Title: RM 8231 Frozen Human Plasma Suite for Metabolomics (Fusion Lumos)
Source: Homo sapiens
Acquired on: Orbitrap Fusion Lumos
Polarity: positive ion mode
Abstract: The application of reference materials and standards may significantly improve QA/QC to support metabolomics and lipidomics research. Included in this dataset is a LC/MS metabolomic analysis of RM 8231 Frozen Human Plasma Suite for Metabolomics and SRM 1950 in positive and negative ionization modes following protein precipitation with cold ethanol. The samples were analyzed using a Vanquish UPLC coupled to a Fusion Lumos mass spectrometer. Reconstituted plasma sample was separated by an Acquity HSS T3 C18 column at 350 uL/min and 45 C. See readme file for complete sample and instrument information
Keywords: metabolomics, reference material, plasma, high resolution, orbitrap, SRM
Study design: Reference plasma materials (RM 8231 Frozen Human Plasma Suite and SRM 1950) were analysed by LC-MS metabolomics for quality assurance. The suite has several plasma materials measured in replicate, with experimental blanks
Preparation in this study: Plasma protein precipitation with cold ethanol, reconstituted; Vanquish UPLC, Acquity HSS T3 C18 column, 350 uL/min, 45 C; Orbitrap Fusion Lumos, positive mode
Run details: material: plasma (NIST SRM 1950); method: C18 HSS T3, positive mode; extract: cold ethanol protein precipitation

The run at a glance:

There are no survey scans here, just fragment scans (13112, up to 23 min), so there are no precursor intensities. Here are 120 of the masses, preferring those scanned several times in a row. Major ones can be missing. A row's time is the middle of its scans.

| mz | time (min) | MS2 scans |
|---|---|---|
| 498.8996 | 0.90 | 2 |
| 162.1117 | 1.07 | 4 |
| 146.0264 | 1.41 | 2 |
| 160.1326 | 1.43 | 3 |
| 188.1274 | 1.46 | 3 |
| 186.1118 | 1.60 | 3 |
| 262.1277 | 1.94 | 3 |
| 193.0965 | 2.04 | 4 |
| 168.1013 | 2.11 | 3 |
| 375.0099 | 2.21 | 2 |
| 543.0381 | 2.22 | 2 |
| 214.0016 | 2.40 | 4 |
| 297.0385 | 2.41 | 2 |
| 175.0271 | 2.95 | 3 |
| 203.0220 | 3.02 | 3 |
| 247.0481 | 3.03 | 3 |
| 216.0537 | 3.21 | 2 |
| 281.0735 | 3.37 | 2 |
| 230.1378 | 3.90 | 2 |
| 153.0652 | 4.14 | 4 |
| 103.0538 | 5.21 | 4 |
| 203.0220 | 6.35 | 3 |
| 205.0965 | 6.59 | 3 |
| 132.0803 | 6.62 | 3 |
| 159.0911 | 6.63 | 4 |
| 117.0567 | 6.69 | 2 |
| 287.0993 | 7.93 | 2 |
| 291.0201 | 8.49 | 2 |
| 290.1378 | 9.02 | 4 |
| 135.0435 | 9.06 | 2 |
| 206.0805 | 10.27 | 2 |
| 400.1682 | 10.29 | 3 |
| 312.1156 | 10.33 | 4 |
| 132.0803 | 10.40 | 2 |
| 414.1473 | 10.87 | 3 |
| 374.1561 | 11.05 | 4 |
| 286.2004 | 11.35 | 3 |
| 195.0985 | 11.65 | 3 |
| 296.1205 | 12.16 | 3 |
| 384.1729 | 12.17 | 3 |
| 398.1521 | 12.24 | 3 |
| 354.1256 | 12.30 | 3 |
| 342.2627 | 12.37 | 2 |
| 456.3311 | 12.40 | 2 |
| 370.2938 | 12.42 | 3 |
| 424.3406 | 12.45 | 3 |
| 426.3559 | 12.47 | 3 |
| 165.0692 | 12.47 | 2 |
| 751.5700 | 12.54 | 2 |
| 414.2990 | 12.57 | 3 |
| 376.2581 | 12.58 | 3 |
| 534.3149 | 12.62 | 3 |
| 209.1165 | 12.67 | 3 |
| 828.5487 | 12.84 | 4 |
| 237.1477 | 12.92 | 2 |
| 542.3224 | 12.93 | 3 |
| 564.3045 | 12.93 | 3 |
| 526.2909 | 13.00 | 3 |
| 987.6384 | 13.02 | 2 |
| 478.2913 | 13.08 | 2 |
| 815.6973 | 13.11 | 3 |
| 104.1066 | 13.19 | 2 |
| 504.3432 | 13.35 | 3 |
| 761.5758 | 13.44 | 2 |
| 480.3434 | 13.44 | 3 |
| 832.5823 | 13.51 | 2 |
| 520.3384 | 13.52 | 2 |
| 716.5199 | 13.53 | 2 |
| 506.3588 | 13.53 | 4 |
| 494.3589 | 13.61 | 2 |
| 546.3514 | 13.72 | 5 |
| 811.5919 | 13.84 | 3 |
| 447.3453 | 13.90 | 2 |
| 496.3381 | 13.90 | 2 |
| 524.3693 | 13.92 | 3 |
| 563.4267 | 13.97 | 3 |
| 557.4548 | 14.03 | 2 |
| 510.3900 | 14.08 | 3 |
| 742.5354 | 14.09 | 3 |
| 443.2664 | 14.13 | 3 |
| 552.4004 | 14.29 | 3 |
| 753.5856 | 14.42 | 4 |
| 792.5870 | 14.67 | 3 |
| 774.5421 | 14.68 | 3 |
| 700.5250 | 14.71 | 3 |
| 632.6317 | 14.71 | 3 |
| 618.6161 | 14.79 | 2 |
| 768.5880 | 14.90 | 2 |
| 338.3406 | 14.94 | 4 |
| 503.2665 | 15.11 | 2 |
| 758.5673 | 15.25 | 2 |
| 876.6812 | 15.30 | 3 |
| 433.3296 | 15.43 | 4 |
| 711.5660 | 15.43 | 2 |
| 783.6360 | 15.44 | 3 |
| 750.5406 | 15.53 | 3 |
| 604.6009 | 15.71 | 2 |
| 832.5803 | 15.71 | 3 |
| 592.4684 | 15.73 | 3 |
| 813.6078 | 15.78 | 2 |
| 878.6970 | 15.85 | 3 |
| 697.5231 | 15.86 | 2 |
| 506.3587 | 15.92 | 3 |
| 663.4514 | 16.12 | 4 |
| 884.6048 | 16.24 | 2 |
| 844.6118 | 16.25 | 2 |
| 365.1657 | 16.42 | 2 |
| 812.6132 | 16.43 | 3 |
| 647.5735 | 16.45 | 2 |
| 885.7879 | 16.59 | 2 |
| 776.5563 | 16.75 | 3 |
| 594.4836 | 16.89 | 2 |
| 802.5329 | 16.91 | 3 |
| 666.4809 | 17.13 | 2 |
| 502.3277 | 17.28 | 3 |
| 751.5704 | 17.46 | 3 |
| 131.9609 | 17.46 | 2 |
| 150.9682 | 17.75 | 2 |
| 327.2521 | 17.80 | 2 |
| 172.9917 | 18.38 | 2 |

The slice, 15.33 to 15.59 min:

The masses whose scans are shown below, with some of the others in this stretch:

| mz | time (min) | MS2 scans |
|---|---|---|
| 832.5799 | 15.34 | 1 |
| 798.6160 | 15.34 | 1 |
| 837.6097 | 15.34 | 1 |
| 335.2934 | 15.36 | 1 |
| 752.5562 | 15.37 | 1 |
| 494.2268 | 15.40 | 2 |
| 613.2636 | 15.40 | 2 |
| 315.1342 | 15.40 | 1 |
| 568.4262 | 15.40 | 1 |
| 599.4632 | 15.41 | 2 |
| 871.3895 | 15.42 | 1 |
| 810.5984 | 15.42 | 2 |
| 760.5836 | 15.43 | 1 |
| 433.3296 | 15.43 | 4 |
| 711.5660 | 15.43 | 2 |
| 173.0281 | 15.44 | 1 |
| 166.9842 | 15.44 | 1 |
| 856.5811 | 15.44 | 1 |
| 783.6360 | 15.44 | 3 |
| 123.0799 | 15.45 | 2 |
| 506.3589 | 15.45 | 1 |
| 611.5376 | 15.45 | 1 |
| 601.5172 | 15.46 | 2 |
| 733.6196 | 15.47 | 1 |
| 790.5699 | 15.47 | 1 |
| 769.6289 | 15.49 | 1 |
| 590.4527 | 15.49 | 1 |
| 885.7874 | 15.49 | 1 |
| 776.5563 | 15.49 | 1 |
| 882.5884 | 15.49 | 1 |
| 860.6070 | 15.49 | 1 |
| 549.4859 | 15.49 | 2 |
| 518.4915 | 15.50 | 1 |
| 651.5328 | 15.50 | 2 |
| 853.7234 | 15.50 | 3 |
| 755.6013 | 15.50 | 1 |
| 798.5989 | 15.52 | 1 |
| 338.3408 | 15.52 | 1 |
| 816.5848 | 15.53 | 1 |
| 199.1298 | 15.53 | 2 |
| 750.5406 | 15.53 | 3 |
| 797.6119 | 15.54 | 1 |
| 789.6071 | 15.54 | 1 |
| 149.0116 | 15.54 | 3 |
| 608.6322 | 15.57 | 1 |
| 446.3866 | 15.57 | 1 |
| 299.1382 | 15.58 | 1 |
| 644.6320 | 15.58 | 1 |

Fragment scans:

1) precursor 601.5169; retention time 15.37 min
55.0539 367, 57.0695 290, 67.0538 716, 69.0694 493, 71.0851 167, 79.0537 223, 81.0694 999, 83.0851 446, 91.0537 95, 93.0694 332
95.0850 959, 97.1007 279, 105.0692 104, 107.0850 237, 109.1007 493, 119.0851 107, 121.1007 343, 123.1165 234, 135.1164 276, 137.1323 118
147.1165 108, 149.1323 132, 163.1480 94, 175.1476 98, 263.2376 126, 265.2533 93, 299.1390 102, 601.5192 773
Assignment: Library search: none. Candidate ion formulas, none certain: C39H69O4+, score 0.89. The first would be C39H68O4 as [M+H]+. Under C39H69O4+: fragment formulas: 175.1476 C13H19+, 149.1323 C11H17+, 147.1165 C11H15+, 137.1323 C10H17+, 135.1164 C10H15+, 123.1165 C9H15+, 121.1007 C9H13+, 119.0851 C9H11+, 109.1007 C8H13+, 107.0850 C8H11+, 105.0692 C8H9+, 97.1007 C7H13+, 95.0850 C7H11+, 93.0694 C7H9+, 91.0537 C7H7+, 83.0851 C6H11+, 81.0694 C6H9+, 79.0537 C6H7+, 71.0851 C5H11+, 69.0694 C5H9+, 67.0538 C5H7+, 57.0695 C4H9+, 55.0539 C4H7+.

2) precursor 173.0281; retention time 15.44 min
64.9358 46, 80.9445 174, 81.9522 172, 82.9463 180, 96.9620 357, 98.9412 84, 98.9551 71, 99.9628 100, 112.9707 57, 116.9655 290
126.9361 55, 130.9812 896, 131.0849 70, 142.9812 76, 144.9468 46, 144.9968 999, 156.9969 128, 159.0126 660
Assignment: Likely inorganic or metal-containing ion. A better scan would help confirm this.

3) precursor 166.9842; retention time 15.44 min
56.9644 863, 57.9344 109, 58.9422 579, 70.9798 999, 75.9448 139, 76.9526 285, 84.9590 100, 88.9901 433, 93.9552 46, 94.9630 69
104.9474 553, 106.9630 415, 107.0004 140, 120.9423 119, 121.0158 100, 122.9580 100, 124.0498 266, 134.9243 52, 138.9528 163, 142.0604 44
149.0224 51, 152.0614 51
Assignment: Likely inorganic or metal-containing ion.

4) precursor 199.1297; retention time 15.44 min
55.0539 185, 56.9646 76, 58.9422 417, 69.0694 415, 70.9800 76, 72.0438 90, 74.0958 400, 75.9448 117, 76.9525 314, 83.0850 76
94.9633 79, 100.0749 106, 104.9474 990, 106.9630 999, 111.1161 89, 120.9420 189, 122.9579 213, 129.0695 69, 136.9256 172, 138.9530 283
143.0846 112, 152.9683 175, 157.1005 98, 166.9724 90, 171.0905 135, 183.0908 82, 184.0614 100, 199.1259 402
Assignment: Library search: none. No confident formula. Small ions: 74.0958 C4H12N+.

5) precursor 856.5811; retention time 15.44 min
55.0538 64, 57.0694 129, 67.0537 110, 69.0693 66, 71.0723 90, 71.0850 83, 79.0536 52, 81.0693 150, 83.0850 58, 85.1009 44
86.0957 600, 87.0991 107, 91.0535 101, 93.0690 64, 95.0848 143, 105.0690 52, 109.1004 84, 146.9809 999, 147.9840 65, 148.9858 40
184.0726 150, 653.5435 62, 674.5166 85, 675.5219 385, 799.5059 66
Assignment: Likely the lipid PC 40:6 (C48H84NO8P, [M+Na]+).
Peak assignments:
- m/z 55.0538 C4H7+
- m/z 57.0694 C4H9+
- m/z 67.0537 C5H7+
- m/z 69.0693 C5H9+
- m/z 71.0850 C5H11+
- m/z 79.0536 C6H7+
- m/z 81.0693 C6H9+
- m/z 83.0850 C6H11+
- m/z 85.1009 C6H13+
- m/z 86.0957 C5H12N+
- m/z 91.0535 C7H7+
- m/z 93.0690 C7H9+
- m/z 95.0848 C7H11+
- m/z 105.0690 C8H9+
- m/z 109.1004 C8H13+
- m/z 146.9809 C2H5NaO4P+

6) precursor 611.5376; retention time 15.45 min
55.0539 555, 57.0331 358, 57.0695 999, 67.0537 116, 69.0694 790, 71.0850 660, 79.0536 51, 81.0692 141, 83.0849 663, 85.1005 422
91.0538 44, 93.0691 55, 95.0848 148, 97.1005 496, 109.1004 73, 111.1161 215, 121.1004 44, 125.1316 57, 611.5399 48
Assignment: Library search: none. Candidate ion formulas, none certain: C41H71O3+, score 0.89. The first would be C41H70O3 as [M+H]+. Under C41H71O3+: assigned ions: 125.1316 C9H17+, 121.1004 C9H13+, 111.1161 C8H15+, 109.1004 C8H13+, 97.1005 C7H13+, 95.0848 C7H11+, 93.0691 C7H9+, 91.0538 C7H7+, 85.1005 C6H13+, 83.0849 C6H11+, 81.0692 C6H9+, 79.0536 C6H7+, 71.0850 C5H11+, 69.0694 C5H9+, 67.0537 C5H7+, 57.0695 C4H9+, 57.0331 C3H5O+, 55.0539 C4H7+.

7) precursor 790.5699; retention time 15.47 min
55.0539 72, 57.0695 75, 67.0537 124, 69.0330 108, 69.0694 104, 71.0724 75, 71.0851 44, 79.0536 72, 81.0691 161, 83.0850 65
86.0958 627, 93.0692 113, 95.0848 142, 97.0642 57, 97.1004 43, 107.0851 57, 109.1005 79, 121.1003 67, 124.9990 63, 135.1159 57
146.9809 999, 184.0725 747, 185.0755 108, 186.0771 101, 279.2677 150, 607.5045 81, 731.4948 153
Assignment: A weak lead: PC O-36:4, C44H82NO7P, [M+Na]+.
Peak assignments:
- m/z 55.0539 C4H7+
- m/z 57.0695 C4H9+
- m/z 67.0537 C5H7+
- m/z 69.0330 C4H5O+
- m/z 69.0694 C5H9+
- m/z 71.0851 C5H11+
- m/z 79.0536 C6H7+
- m/z 81.0691 C6H9+
- m/z 83.0850 C6H11+
- m/z 86.0958 C5H12N+
- m/z 93.0692 C7H9+
- m/z 95.0848 C7H11+
- m/z 97.0642 C6H9O+
- m/z 97.1004 C7H13+
- m/z 107.0851 C8H11+
- m/z 109.1005 C8H13+
- m/z 121.1003 C9H13+
- m/z 135.1159 C10H15+
- m/z 146.9809 C2H5NaO4P+
- m/z 607.5045 C41H67O3+
- m/z 731.4948 C41H73NaO7P+ (loss of C3H9N)

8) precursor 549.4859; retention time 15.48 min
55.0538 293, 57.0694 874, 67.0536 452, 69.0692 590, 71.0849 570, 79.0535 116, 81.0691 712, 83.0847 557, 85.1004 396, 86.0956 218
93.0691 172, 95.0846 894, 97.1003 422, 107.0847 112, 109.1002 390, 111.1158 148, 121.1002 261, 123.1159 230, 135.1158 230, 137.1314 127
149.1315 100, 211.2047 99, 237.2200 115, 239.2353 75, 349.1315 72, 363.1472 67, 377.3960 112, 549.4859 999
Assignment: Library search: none. No confident formula. Small ions: 149.1315 C11H17+, 137.1314 C10H17+, 135.1158 C10H15+, 123.1159 C9H15+, 121.1002 C9H13+, 111.1158 C8H15+, 109.1002 C8H13+, 107.0847 C8H11+, 97.1003 C7H13+, 95.0846 C7H11+, 93.0691 C7H9+, 86.0956 C5H12N+, 85.1004 C6H13+, 83.0847 C6H11+, 81.0691 C6H9+, 79.0535 C6H7+, 71.0849 C5H11+, 69.0692 C5H9+, 67.0536 C5H7+, 57.0694 C4H9+, 55.0538 C4H7+.

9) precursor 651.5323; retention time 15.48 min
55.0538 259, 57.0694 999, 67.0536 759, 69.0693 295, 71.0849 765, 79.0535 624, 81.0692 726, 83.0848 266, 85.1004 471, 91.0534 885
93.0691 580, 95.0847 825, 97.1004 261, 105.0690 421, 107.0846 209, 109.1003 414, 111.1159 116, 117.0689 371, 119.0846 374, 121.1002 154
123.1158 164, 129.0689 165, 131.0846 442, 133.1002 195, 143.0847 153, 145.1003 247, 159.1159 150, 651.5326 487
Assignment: Best ion formula, uncertain: C43H71O4+.
Peak assignments:
- m/z 55.0538 C4H7+
- m/z 57.0694 C4H9+
- m/z 67.0536 C5H7+
- m/z 69.0693 C5H9+
- m/z 71.0849 C5H11+
- m/z 79.0535 C6H7+
- m/z 81.0692 C6H9+
- m/z 83.0848 C6H11+
- m/z 85.1004 C6H13+
- m/z 91.0534 C7H7+
- m/z 93.0691 C7H9+
- m/z 95.0847 C7H11+
- m/z 97.1004 C7H13+
- m/z 105.0690 C8H9+
- m/z 107.0846 C8H11+
- m/z 109.1003 C8H13+
- m/z 111.1159 C8H15+
- m/z 117.0689 C9H9+
- m/z 119.0846 C9H11+
- m/z 121.1002 C9H13+
- m/z 123.1158 C9H15+
- m/z 129.0689 C10H9+
- m/z 131.0846 C10H11+
- m/z 133.1002 C10H13+
- m/z 143.0847 C11H11+
- m/z 145.1003 C11H13+
- m/z 159.1159 C12H15+
- m/z 651.5326 C43H71O4+ precursor

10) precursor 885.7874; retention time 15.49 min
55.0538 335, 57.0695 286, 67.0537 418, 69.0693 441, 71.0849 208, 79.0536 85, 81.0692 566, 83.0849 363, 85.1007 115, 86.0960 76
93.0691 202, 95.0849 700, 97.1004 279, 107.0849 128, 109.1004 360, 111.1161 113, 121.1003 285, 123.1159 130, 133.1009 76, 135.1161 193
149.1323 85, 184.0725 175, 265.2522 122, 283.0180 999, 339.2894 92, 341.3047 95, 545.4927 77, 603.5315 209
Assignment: Ion formula C57H105O6+; adduct and structure open. Likely class: Glycerolipids.
Peak assignments:
- m/z 55.0538 C4H7+
- m/z 57.0695 C4H9+
- m/z 67.0537 C5H7+
- m/z 69.0693 C5H9+
- m/z 71.0849 C5H11+
- m/z 79.0536 C6H7+
- m/z 81.0692 C6H9+
- m/z 83.0849 C6H11+
- m/z 85.1007 C6H13+
- m/z 93.0691 C7H9+
- m/z 95.0849 C7H11+
- m/z 97.1004 C7H13+
- m/z 107.0849 C8H11+
- m/z 109.1004 C8H13+
- m/z 111.1161 C8H15+
- m/z 121.1003 C9H13+
- m/z 123.1159 C9H15+
- m/z 133.1009 C10H13+
- m/z 135.1161 C10H15+
- m/z 149.1323 C11H17+
- m/z 603.5315 C39H71O4+

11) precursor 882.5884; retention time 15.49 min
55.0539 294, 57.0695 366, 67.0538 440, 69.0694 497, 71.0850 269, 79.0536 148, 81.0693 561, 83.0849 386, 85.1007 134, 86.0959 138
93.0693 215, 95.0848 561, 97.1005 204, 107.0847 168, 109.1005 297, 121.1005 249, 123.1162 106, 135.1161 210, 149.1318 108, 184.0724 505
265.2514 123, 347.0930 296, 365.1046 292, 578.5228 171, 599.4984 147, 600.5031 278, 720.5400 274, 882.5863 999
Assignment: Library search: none. No confident formula. Small ions: 149.1318 C11H17+, 135.1161 C10H15+, 123.1162 C9H15+, 121.1005 C9H13+, 109.1005 C8H13+, 107.0847 C8H11+, 97.1005 C7H13+, 95.0848 C7H11+, 93.0693 C7H9+, 86.0959 C5H12N+, 85.1007 C6H13+, 83.0849 C6H11+, 81.0693 C6H9+, 79.0536 C6H7+, 71.0850 C5H11+, 69.0694 C5H9+, 67.0538 C5H7+, 57.0695 C4H9+, 55.0539 C4H7+.

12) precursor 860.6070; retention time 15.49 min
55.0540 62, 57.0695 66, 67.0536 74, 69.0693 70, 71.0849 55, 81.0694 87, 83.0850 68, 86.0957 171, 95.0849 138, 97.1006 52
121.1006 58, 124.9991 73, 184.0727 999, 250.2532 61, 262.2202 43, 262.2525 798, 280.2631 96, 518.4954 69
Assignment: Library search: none. No confident formula. Small ions: 121.1006 C9H13+, 97.1006 C7H13+, 95.0849 C7H11+, 86.0957 C5H12N+, 83.0850 C6H11+, 81.0694 C6H9+, 71.0849 C5H11+, 69.0693 C5H9+, 67.0536 C5H7+, 57.0695 C4H9+, 55.0540 C4H7+.

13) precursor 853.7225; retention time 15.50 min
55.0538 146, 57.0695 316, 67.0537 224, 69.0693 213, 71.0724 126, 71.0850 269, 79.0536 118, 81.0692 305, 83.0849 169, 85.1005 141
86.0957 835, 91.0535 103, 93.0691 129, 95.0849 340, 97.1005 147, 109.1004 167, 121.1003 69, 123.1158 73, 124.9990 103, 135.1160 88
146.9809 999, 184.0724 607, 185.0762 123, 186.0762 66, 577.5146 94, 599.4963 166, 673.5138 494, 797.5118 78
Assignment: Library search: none. No confident formula. Small ions: 135.1160 C10H15+, 123.1158 C9H15+, 121.1003 C9H13+, 109.1004 C8H13+, 97.1005 C7H13+, 95.0849 C7H11+, 93.0691 C7H9+, 91.0535 C7H7+, 86.0957 C5H12N+, 85.1005 C6H13+, 83.0849 C6H11+, 81.0692 C6H9+, 79.0536 C6H7+, 71.0850 C5H11+, 69.0693 C5H9+, 67.0537 C5H7+, 57.0695 C4H9+, 55.0538 C4H7+.

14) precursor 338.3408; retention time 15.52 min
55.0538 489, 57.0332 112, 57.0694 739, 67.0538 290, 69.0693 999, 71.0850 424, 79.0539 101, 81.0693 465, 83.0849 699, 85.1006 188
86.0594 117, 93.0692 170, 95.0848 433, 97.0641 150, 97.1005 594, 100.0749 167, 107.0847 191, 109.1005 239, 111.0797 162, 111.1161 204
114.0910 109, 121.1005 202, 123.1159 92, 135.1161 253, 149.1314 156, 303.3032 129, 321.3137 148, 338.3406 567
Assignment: Lipid FA 22:1 amide (C22H43NO, [M+H]+), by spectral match.
Peak assignments:
- m/z 55.0538 C4H7+
- m/z 57.0332 C3H5O+
- m/z 57.0694 C4H9+
- m/z 67.0538 C5H7+
- m/z 69.0693 C5H9+
- m/z 71.0850 C5H11+
- m/z 81.0693 C6H9+
- m/z 83.0849 C6H11+
- m/z 85.1006 C6H13+
- m/z 86.0594 C4H8NO+
- m/z 93.0692 C7H9+
- m/z 95.0848 C7H11+
- m/z 97.0641 C6H9O+
- m/z 97.1005 C7H13+
- m/z 100.0749 C5H10NO+
- m/z 107.0847 C8H11+
- m/z 109.1005 C8H13+
- m/z 111.0797 C7H11O+
- m/z 111.1161 C8H15+
- m/z 114.0910 C6H12NO+
- m/z 121.1005 C9H13+
- m/z 123.1159 C9H15+
- m/z 135.1161 C10H15+
- m/z 149.1314 C11H17+
- m/z 338.3406 C22H44NO+ precursor

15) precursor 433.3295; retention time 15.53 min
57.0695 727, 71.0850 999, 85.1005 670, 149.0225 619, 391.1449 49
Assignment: Likely formula C27H44O4 ([M+H]+, ion C27H45O4+).
Possible structures for C27H44O4 [M+H]+ (probability):
- CC(C)CCCCCCCOC(=O)c1ccccc1C(=O)OCCCCCCC(C)C, p=14%
- 2-O-decyl 1-O-nonyl benzene-1,2-dicarboxylate, CCCCCCCCCCOC(=O)c1ccccc1C(=O)OCCCCCCCCC, p=9%
- none of these, p=77%
Peak assignments:
- m/z 57.0695 C4H9+
- m/z 71.0850 C5H11+
- m/z 85.1005 C6H13+
- m/z 149.0225 C8H5O3+

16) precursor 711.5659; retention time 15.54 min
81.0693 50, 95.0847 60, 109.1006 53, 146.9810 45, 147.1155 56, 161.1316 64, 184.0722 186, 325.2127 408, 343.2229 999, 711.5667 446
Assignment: Best ion formula, uncertain: C47H76NaO3+.
Peak assignments:
- m/z 81.0693 C6H9+
- m/z 95.0847 C7H11+
- m/z 109.1006 C8H13+
- m/z 147.1155 C11H15+
- m/z 161.1316 C12H17+
- m/z 343.2229 C20H32NaO3+
- m/z 711.5667 C47H76NaO3+ precursor

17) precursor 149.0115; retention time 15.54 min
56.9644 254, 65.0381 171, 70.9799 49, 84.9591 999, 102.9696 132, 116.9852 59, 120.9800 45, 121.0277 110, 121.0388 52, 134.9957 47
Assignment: Likely calcium adduct ion: CaC3H9O4+. A better scan would help confirm this.

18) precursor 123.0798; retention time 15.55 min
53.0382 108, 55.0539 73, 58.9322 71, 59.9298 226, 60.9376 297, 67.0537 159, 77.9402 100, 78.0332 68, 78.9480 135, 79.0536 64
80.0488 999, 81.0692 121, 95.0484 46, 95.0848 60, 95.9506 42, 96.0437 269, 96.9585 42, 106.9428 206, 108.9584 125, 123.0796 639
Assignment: Likely formula C8H10O ([M+H]+, ion C8H11O+).

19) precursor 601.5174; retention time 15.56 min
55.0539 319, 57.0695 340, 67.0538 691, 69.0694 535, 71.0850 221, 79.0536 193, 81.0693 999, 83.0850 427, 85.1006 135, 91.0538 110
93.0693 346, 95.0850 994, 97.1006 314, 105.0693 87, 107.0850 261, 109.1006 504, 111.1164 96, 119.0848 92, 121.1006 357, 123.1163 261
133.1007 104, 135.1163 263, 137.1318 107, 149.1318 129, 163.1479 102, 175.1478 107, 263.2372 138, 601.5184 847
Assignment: Likely formula C39H70O5 ([M+H-H2O]+, ion C39H69O4+).
Peak assignments:
- m/z 55.0539 C4H7+
- m/z 57.0695 C4H9+
- m/z 67.0538 C5H7+
- m/z 69.0694 C5H9+
- m/z 71.0850 C5H11+
- m/z 79.0536 C6H7+
- m/z 81.0693 C6H9+
- m/z 83.0850 C6H11+
- m/z 85.1006 C6H13+
- m/z 91.0538 C7H7+
- m/z 93.0693 C7H9+
- m/z 95.0850 C7H11+
- m/z 97.1006 C7H13+
- m/z 105.0693 C8H9+
- m/z 107.0850 C8H11+
- m/z 109.1006 C8H13+
- m/z 111.1164 C8H15+
- m/z 119.0848 C9H11+
- m/z 121.1006 C9H13+
- m/z 123.1163 C9H15+
- m/z 133.1007 C10H13+
- m/z 135.1163 C10H15+
- m/z 137.1318 C10H17+
- m/z 149.1318 C11H17+
- m/z 163.1479 C12H19+
- m/z 175.1478 C13H19+
- m/z 601.5184 C39H69O4+ precursor

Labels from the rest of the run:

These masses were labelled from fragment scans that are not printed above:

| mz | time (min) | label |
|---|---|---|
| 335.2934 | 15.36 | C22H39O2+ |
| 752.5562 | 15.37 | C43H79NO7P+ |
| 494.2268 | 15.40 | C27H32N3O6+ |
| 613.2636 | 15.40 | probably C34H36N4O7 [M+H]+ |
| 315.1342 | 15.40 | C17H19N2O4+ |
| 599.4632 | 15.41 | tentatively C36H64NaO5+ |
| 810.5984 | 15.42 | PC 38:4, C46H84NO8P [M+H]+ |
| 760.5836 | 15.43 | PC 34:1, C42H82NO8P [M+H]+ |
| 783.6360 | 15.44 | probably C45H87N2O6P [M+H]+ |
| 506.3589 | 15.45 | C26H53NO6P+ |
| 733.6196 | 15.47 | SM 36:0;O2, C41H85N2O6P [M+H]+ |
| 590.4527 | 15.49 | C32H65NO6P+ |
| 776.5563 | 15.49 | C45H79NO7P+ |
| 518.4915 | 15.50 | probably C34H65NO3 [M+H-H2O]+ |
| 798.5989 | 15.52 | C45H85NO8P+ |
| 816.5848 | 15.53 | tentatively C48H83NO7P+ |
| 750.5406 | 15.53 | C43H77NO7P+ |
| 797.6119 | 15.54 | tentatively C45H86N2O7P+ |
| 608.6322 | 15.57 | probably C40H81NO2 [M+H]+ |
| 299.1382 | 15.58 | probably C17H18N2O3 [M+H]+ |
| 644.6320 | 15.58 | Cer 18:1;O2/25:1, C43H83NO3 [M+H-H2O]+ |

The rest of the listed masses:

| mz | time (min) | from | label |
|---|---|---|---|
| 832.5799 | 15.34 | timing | probably [M+Na]+ of the molecule that gives 810.5984 (PC 38:4) |
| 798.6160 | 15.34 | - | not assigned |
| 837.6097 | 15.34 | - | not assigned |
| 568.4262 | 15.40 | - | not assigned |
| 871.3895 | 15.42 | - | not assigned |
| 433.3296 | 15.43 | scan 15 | probably C27H44O4 [M+H]+ |
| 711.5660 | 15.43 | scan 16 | tentatively C47H76NaO3+ |
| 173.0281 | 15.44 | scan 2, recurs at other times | probably an inorganic or metal-containing ion (perhaps background, or a peak's tail) |
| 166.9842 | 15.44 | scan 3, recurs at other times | probably an inorganic or metal-containing ion (perhaps background, or a peak's tail) |
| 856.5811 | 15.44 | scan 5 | likely PC 40:6, C48H84NO8P [M+Na]+ |
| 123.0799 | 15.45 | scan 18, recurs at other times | probably C8H10O [M+H]+ (perhaps background, or a peak's tail) |
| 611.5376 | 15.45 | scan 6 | not assigned |
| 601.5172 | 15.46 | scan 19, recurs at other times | probably C39H70O5 [M+H-H2O]+ (perhaps background, or a peak's tail) |
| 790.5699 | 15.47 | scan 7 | tentatively PC O-36:4, C44H82NO7P [M+Na]+ |
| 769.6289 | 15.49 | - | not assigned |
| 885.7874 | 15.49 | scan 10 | C57H105O6+ |
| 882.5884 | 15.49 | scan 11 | not assigned |
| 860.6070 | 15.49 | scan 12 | not assigned |
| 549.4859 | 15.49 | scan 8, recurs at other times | not assigned (perhaps background, or a peak's tail) |
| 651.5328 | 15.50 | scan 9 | tentatively C43H71O4+ |
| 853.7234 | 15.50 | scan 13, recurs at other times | not assigned (perhaps background, or a peak's tail) |
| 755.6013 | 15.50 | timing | probably [M+Na]+ of the molecule that gives 733.6196 (SM 36:0;O2) |
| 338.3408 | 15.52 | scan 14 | putatively FA 22:1 amide, C22H43NO [M+H]+, usually a lab contaminant |
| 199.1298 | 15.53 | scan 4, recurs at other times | not assigned (perhaps background, or a peak's tail) |
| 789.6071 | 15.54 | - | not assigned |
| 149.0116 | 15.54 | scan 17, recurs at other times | probably a calcium adduct ion (perhaps background, or a peak's tail) |
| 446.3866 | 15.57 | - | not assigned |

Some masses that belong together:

- At 15.42 min, 2 masses probably come from one molecule, PC 38:4 (C46H84NO8P): 810.5984 [M+H]+ and 832.5799 [M+Na]+.
- At 15.47 min, 2 masses probably come from one molecule, SM 36:0;O2 (C41H85N2O6P): 733.6196 [M+H]+ and 755.6013 [M+Na]+.